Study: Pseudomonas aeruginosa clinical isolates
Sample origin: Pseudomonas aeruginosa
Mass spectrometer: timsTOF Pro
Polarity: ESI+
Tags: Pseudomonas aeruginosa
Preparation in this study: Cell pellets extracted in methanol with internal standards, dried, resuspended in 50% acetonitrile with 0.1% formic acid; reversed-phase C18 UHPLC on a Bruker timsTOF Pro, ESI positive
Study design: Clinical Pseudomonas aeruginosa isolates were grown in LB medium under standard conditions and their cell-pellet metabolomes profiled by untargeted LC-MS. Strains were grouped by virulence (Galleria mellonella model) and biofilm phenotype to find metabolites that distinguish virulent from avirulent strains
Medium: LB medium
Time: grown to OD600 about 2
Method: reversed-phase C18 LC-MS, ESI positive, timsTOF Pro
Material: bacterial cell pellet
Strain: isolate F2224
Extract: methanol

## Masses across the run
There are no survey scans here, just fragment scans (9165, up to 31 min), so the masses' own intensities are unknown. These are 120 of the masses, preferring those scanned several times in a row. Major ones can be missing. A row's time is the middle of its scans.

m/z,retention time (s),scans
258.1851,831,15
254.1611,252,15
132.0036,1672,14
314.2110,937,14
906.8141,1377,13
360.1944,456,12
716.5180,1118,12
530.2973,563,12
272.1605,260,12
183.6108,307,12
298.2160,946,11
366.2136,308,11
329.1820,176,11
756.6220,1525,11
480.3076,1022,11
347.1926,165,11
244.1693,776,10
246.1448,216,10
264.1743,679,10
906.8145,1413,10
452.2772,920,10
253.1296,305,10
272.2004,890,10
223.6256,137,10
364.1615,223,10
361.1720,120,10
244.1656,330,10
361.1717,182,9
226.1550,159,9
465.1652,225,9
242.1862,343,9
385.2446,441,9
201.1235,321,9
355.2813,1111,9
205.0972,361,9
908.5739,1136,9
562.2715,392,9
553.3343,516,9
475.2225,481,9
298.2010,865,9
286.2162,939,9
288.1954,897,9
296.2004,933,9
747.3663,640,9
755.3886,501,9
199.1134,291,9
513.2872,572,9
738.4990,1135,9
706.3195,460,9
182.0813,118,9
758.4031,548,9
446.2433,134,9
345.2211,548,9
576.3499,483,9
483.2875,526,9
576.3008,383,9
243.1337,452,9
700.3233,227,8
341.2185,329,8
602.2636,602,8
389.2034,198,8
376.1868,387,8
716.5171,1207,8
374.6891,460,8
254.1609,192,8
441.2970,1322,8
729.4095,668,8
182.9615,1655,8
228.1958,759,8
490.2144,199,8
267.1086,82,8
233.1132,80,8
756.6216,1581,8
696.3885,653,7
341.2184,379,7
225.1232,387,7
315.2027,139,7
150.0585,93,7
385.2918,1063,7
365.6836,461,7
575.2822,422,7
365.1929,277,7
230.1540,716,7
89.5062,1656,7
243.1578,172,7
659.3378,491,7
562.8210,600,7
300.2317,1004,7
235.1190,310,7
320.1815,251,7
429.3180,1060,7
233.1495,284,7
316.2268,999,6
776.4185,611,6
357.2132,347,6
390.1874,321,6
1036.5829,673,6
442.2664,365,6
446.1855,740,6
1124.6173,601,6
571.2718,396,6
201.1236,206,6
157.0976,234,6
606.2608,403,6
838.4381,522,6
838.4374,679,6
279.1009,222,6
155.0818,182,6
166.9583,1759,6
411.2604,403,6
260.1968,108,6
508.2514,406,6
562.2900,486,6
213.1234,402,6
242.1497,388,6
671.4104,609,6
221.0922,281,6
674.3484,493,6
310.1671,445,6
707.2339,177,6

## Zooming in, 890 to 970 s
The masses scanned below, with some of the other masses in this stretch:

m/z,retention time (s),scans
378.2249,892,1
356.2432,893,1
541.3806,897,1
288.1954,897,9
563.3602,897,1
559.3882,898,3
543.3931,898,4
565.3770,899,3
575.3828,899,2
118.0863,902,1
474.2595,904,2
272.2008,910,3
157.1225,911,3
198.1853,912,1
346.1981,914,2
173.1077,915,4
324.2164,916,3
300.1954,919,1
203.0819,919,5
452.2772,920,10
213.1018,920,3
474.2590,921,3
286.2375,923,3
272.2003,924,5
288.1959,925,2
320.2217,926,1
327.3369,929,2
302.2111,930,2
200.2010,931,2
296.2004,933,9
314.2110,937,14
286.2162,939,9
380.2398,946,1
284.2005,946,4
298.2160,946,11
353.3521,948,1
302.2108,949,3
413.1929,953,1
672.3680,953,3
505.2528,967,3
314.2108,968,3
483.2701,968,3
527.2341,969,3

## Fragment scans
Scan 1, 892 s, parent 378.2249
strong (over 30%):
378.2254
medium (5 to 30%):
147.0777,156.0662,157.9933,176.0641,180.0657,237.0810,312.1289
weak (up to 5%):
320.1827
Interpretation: Ion formula C19H33NNaO5+; adduct and structure open. This ion alone may not settle the call.

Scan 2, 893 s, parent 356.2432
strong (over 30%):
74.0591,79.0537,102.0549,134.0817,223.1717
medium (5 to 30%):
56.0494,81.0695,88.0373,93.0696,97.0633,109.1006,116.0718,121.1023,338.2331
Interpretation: Precursor loses H2O to 338.2331. Peaks explained: 338.2331 C19H32NO4+, 134.0817 C5H12NO3+, 116.0718 C5H10NO2+, 109.1006 C8H13+, 102.0549 C4H8NO2+, 79.0537 C6H7+. Ion formula C19H34NO5+; adduct and structure open.

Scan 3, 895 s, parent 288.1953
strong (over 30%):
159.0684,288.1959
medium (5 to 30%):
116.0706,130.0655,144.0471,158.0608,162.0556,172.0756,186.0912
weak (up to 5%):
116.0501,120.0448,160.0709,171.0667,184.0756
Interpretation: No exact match. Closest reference: 2-Nonylquinolin-4(1h)-One, CCCCCCCCCc1cc(=O)c2ccccc2[nH]1 ([M+H]+ 272.2009), shifted by +15.9949 (+O). Ion C18H26NO2+, neutral C18H25NO2. The formula is firmer than the structure.

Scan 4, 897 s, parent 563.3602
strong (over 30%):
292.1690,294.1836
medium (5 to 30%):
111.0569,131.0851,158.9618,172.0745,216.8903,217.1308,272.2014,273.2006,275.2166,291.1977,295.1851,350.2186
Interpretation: By mass alone: 131.0851 C10H11+.

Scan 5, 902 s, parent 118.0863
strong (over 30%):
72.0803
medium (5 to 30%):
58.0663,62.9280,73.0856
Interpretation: Ion formula C5H12NO2+; adduct and structure open. Class: Carboxylic acids and derivatives.

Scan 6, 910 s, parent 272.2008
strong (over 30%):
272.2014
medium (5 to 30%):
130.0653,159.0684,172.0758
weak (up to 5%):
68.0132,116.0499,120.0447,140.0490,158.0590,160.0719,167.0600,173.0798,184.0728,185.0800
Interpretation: [M+H]+ of C18H25NO, probably 2-Nonylquinolin-4(1h)-One, CCCCCCCCCc1cc(=O)c2ccccc2[nH]1. Class: Quinolines and derivatives.
Structure candidates for C18H25NO [M+H]+, most likely first:
2-Nonylquinolin-4(1h)-One, CCCCCCCCCc1cc(=O)c2ccccc2[nH]1, p=72%
other, p=28%

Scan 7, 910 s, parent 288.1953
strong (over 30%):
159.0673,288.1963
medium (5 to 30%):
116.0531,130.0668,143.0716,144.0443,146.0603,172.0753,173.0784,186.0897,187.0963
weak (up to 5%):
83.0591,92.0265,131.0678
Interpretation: Ion formula C18H26NO2+; adduct and structure open. This scan alone may not settle the call.

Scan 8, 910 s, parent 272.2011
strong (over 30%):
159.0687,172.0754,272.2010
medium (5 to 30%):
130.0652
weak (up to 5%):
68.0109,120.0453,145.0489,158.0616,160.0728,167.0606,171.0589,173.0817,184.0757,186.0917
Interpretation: [M+H]+ of C18H25NO, probably 2-Nonylquinolin-4(1h)-One, CCCCCCCCCc1cc(=O)c2ccccc2[nH]1.
Structure candidates for C18H25NO [M+H]+, most likely first:
2-Nonylquinolin-4(1h)-One, CCCCCCCCCc1cc(=O)c2ccccc2[nH]1, p=72%
other, p=28%

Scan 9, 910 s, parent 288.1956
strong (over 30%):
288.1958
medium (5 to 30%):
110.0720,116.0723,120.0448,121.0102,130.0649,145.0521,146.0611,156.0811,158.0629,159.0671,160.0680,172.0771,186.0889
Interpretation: Ion formula C18H26NO2+; adduct and structure open.

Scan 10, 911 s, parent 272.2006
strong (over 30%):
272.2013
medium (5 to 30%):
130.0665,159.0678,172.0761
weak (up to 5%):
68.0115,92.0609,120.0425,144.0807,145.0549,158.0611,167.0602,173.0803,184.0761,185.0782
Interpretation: C18H26NO+; most likely C18H25NO as [M+H]+. No structure assigned. This scan alone may not settle the call.
Structure candidates for C18H25NO [M+H]+, most likely first:
2-Nonylquinolin-4(1h)-One, CCCCCCCCCc1cc(=O)c2ccccc2[nH]1, p=32%
other, p=68%

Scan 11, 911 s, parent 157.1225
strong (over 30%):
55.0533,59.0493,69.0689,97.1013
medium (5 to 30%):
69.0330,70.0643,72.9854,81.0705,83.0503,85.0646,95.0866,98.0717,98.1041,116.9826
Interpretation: Precursor loses C2H4O2 to 97.1013. By mass alone: 97.1013 C7H13+, 81.0705 C6H9+, 59.0493 C3H7O+.

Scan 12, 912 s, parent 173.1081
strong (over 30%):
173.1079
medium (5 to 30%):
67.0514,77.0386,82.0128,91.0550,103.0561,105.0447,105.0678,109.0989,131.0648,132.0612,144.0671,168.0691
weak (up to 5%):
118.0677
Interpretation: Precursor loses C5H8 to 105.0447. Ion formula probably C11H13N2+. This scan alone may not settle the call.

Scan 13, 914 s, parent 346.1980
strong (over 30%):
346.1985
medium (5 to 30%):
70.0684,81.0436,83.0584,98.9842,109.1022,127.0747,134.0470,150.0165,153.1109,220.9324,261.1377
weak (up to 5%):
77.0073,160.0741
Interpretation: Ion formula C18H29NNaO4+; adduct and structure open. This ion alone may not settle the call.

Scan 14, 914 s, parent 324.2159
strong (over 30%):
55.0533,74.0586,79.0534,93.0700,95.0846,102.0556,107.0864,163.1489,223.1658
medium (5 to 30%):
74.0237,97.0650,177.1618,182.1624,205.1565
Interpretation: Likely the lipid FA 14:2;O amide of homoserine lactone (C18H29NO4, [M+H]+).

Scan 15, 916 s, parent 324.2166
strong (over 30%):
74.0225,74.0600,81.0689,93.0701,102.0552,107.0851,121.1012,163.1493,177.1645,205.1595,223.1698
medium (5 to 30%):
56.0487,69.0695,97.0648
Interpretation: Tentatively the lipid FA 14:2;O amide of homoserine lactone (C18H29NO4, [M+H]+).

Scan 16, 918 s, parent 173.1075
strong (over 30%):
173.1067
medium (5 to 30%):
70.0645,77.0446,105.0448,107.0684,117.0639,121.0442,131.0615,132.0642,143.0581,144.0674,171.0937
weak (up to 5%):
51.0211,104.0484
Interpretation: Precursor loses C3H6 to 131.0615, C5H8 to 105.0448. Ion formula probably C11H13N2+.

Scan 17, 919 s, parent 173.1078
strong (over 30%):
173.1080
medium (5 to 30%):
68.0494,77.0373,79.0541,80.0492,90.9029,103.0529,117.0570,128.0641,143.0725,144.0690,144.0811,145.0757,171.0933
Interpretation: Ion formula probably C11H13N2+. This scan alone may not settle the call.

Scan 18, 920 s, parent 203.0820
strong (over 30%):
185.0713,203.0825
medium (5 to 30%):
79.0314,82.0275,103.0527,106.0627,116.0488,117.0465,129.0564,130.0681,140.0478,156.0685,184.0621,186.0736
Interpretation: Precursor loses H2O to 185.0713. [M+H]+ of C11H10N2O2, probably Vasicinone, O=c1c2ccccc2nc2n1CCC2O. This scan alone may not settle the call.
Structure candidates for C11H10N2O2 [M+H]+, most likely first:
Vasicinone, O=c1c2ccccc2nc2n1CCC2O, p=81%
other, p=19%

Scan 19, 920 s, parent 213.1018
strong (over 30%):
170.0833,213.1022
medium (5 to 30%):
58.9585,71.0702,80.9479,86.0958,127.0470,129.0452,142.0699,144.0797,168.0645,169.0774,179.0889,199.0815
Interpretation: C13H13N2O+; most likely C13H12N2O as [M+H]+. No structure assigned.

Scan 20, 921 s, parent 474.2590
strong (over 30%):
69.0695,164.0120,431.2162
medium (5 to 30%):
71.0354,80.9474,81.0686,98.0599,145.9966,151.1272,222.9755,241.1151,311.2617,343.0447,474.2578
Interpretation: Peaks explained: 431.2162 C19H37NaO7P+, 69.0695 C5H9+. Likely the lipid LPE 16:1 (C21H42NO7P, [M+Na]+).

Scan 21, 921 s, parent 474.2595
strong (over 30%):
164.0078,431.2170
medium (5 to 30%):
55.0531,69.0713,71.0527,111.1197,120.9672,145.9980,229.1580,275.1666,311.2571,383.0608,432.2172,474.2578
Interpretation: Likely the lipid LPE 16:1 (C21H42NO7P, [M+Na]+).

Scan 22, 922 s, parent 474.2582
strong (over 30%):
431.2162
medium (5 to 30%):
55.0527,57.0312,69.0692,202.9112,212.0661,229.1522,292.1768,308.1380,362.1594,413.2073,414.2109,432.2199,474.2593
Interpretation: Likely the lipid LPE 16:1 (C21H42NO7P, [M+Na]+).

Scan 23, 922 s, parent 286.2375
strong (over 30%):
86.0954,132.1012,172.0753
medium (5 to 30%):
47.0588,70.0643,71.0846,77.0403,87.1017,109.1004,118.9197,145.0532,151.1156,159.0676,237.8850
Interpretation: Fragment formulas: 132.1012 C6H14NO2+, 70.0643 C4H8N+. Ion formula C16H32NO3+; adduct and structure open.

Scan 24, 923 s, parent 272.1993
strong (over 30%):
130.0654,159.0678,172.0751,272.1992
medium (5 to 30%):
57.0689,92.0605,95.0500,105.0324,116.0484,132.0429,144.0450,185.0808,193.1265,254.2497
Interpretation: By mass alone: 130.0654 C9H8N+, 95.0500 C6H7O+. Candidate ion formulas, none certain: C18H26NO+, score 0.45.

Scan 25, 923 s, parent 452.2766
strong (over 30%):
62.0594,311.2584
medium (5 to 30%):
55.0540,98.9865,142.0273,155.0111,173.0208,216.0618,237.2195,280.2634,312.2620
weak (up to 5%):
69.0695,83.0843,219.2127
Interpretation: Appears at about the same time as scan 20, and the two masses fit one molecule, C21H42NO7P, as [M+Na]+ there and [M+H]+ here. Fragments are those of a lysophosphatidylethanolamine. Mass fits LPE 16:1, C21H42NO7P, as [M+H]+.

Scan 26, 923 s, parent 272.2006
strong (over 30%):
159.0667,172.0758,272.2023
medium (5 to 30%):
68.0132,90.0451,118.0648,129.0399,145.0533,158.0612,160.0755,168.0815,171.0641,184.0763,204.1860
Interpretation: C18H26NO+; most likely C18H25NO as [M+H]+. No structure assigned. This scan alone may not settle the call.
Structure candidates for C18H25NO [M+H]+, most likely first:
2-Nonylquinolin-4(1h)-One, CCCCCCCCCc1cc(=O)c2ccccc2[nH]1, p=17%
other, p=83%

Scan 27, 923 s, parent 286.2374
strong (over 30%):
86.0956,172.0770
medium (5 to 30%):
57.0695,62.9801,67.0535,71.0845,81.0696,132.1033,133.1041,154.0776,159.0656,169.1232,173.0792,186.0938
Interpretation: Ion formula C16H32NO3+; adduct and structure open. This scan alone may not settle the call.

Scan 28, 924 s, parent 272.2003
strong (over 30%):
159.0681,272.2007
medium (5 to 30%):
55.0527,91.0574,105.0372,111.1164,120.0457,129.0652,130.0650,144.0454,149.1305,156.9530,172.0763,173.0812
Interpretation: C18H26NO+; most likely C18H25NO as [M+H]+. No structure assigned.
Structure candidates for C18H25NO [M+H]+, most likely first:
2-Nonylquinolin-4(1h)-One, CCCCCCCCCc1cc(=O)c2ccccc2[nH]1, p=19%
other, p=81%

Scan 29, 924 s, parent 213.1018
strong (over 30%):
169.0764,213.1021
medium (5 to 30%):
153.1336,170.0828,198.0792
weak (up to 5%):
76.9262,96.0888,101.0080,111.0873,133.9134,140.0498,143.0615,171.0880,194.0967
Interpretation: C13H13N2O+; most likely C13H12N2O as [M+H]+. No structure assigned. This scan alone may not settle the call.
Structure candidates for C13H12N2O [M+H]+, most likely first:
Harmine, COc1ccc2c(c1)[nH]c1c(C)nccc12, p=26%
6-Methoxyharman, COc1ccc2[nH]c3c(C)nccc3c2c1, p=8%
other, p=66%

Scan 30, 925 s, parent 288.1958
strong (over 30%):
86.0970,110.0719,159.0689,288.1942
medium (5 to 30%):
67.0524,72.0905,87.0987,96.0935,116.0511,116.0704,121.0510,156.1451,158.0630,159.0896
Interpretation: By mass alone: 116.0704 C5H10NO2+, 86.0970 C5H12N+.

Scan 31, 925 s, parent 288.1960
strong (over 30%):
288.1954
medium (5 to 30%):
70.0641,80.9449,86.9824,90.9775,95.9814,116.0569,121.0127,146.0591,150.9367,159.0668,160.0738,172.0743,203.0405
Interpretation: Unassigned.

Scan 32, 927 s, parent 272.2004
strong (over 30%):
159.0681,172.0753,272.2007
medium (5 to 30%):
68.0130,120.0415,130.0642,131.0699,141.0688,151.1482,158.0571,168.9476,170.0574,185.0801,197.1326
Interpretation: Likely 2-Nonylquinolin-4(1h)-One, CCCCCCCCCc1cc(=O)c2ccccc2[nH]1 or a close isomer (C18H25NO, [M+H]+). This scan alone may not settle the call.
Structure candidates for C18H25NO [M+H]+, most likely first:
2-Nonylquinolin-4(1h)-One, CCCCCCCCCc1cc(=O)c2ccccc2[nH]1, p=38%
other, p=62%

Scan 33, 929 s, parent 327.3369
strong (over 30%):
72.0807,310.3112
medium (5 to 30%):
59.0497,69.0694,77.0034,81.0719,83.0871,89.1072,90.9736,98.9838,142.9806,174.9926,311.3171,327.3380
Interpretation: Precursor loses NH3 to 310.3112. Ion formula C20H43N2O+; adduct and structure open. This scan alone may not settle the call.
Structure candidates for C20H42N2O [M+H]+, most likely first:
palmitoylputrescine, CCCCCCCCCCCCCCCC(=O)NCCCCN, p=9%
other, p=91%

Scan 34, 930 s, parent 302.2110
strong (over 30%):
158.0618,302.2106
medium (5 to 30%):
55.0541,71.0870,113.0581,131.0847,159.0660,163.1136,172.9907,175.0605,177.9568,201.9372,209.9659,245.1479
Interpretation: Ion formula C19H28NO2+; adduct and structure open. This scan alone may not settle the call. Some main peaks are unassigned, so the spectrum may be mixed.

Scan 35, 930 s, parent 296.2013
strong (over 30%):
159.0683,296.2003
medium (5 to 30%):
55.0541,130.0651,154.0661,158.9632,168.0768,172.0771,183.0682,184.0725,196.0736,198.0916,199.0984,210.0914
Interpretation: Ion formula probably C20H26NO+. Class: Quinolines and derivatives.

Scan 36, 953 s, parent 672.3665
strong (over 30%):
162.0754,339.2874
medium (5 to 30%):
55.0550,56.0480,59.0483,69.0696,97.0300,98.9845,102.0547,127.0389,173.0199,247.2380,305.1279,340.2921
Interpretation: By mass alone: 102.0547 C4H8NO2+, 69.0696 C5H9+, 55.0550 C4H7+.

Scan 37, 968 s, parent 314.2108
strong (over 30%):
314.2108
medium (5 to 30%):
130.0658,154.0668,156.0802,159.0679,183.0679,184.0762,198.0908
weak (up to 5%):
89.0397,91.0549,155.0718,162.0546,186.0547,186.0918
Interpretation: Peaks explained: 198.0908 C13H12NO+, 184.0762 C12H10NO+, 156.0802 C11H10N+, 130.0658 C9H8N+. Formula only (level 4): C20H27NO2, [M+H]+.

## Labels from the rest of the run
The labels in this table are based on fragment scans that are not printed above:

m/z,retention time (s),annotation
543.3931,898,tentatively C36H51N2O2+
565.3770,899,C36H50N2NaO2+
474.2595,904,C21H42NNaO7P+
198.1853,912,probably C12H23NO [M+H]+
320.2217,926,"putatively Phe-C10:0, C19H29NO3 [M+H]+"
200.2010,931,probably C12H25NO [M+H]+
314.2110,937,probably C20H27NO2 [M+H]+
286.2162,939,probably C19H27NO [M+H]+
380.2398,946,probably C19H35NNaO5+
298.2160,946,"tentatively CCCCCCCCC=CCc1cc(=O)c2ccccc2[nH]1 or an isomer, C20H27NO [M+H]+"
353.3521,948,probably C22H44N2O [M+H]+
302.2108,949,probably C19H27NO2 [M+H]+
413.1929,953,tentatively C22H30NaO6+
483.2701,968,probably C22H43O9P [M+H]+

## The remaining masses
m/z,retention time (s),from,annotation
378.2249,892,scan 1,probably C19H33NNaO5+
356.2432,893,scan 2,probably C19H34NO5+
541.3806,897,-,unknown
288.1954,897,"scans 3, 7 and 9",probably C18H25NO2 [M+H]+
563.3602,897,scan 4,unknown
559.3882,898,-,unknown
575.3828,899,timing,probably [2M+H]+ of the molecule that gives 288.1954 (C18H25NO2)
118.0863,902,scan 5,C5H12NO2+
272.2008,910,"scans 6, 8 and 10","likely 2-Nonylquinolin-4(1h)-One, C18H25NO [M+H]+"
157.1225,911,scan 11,unknown
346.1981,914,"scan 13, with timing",probably [M+Na]+ of the molecule that gives 324.2164 (likely FA 14:2;O amide of homoserine lactone)
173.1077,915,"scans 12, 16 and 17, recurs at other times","tentatively C11H13N2+ (perhaps background, or a peak's tail)"
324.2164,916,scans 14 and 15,"likely FA 14:2;O amide of homoserine lactone, C18H29NO4 [M+H]+"
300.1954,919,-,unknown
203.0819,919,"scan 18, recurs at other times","likely Vasicinone, C11H10N2O2 [M+H]+ (perhaps background, or a peak's tail)"
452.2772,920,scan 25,"LPE 16:1, C21H42NO7P [M+H]+"
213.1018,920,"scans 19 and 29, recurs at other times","probably C13H12N2O [M+H]+ (perhaps background, or a peak's tail)"
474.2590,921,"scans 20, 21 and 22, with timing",probably [M+Na]+ of the molecule that gives 452.2772 (LPE 16:1)
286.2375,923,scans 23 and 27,probably C16H32NO3+
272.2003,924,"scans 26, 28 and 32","likely 2-Nonylquinolin-4(1h)-One or an isomer, C18H25NO [M+H]+"
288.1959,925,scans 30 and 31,unknown
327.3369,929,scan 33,probably C20H43N2O+
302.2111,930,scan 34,probably C19H28NO2+ (the spectrum may be mixed)
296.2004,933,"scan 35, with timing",probably [M+H-H2O]+ of the molecule that gives 314.2110 (C20H27NO2)
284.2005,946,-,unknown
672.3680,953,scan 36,unknown
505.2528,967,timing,probably [M+Na]+ of the molecule that gives 483.2701 (C22H43O9P)
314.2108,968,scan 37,probably C20H27NO2 [M+H]+
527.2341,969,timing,probably [M+2Na-H]+ of the molecule that gives 483.2701 (C22H43O9P)

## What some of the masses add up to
- At 897 s, 2 masses probably come from one molecule, C18H25NO2: 288.1954 [M+H]+ and 575.3828 [2M+H]+.
- At 916 s, 2 masses probably come from one molecule, likely FA 14:2;O amide of homoserine lactone (C18H29NO4): 324.2164 [M+H]+ and 346.1981 [M+Na]+.
- At 920 s, 2 masses probably come from one molecule, LPE 16:1 (C21H42NO7P): 452.2772 [M+H]+ and 474.2590 [M+Na]+.
- At 937 s, 2 masses probably come from one molecule, C20H27NO2: 314.2110 [M+H]+ and 296.2004 [M+H-H2O]+.
- At 968 s, 3 masses probably come from one molecule, C22H43O9P: 483.2701 [M+H]+, 505.2528 [M+Na]+ and 527.2341 [M+2Na-H]+.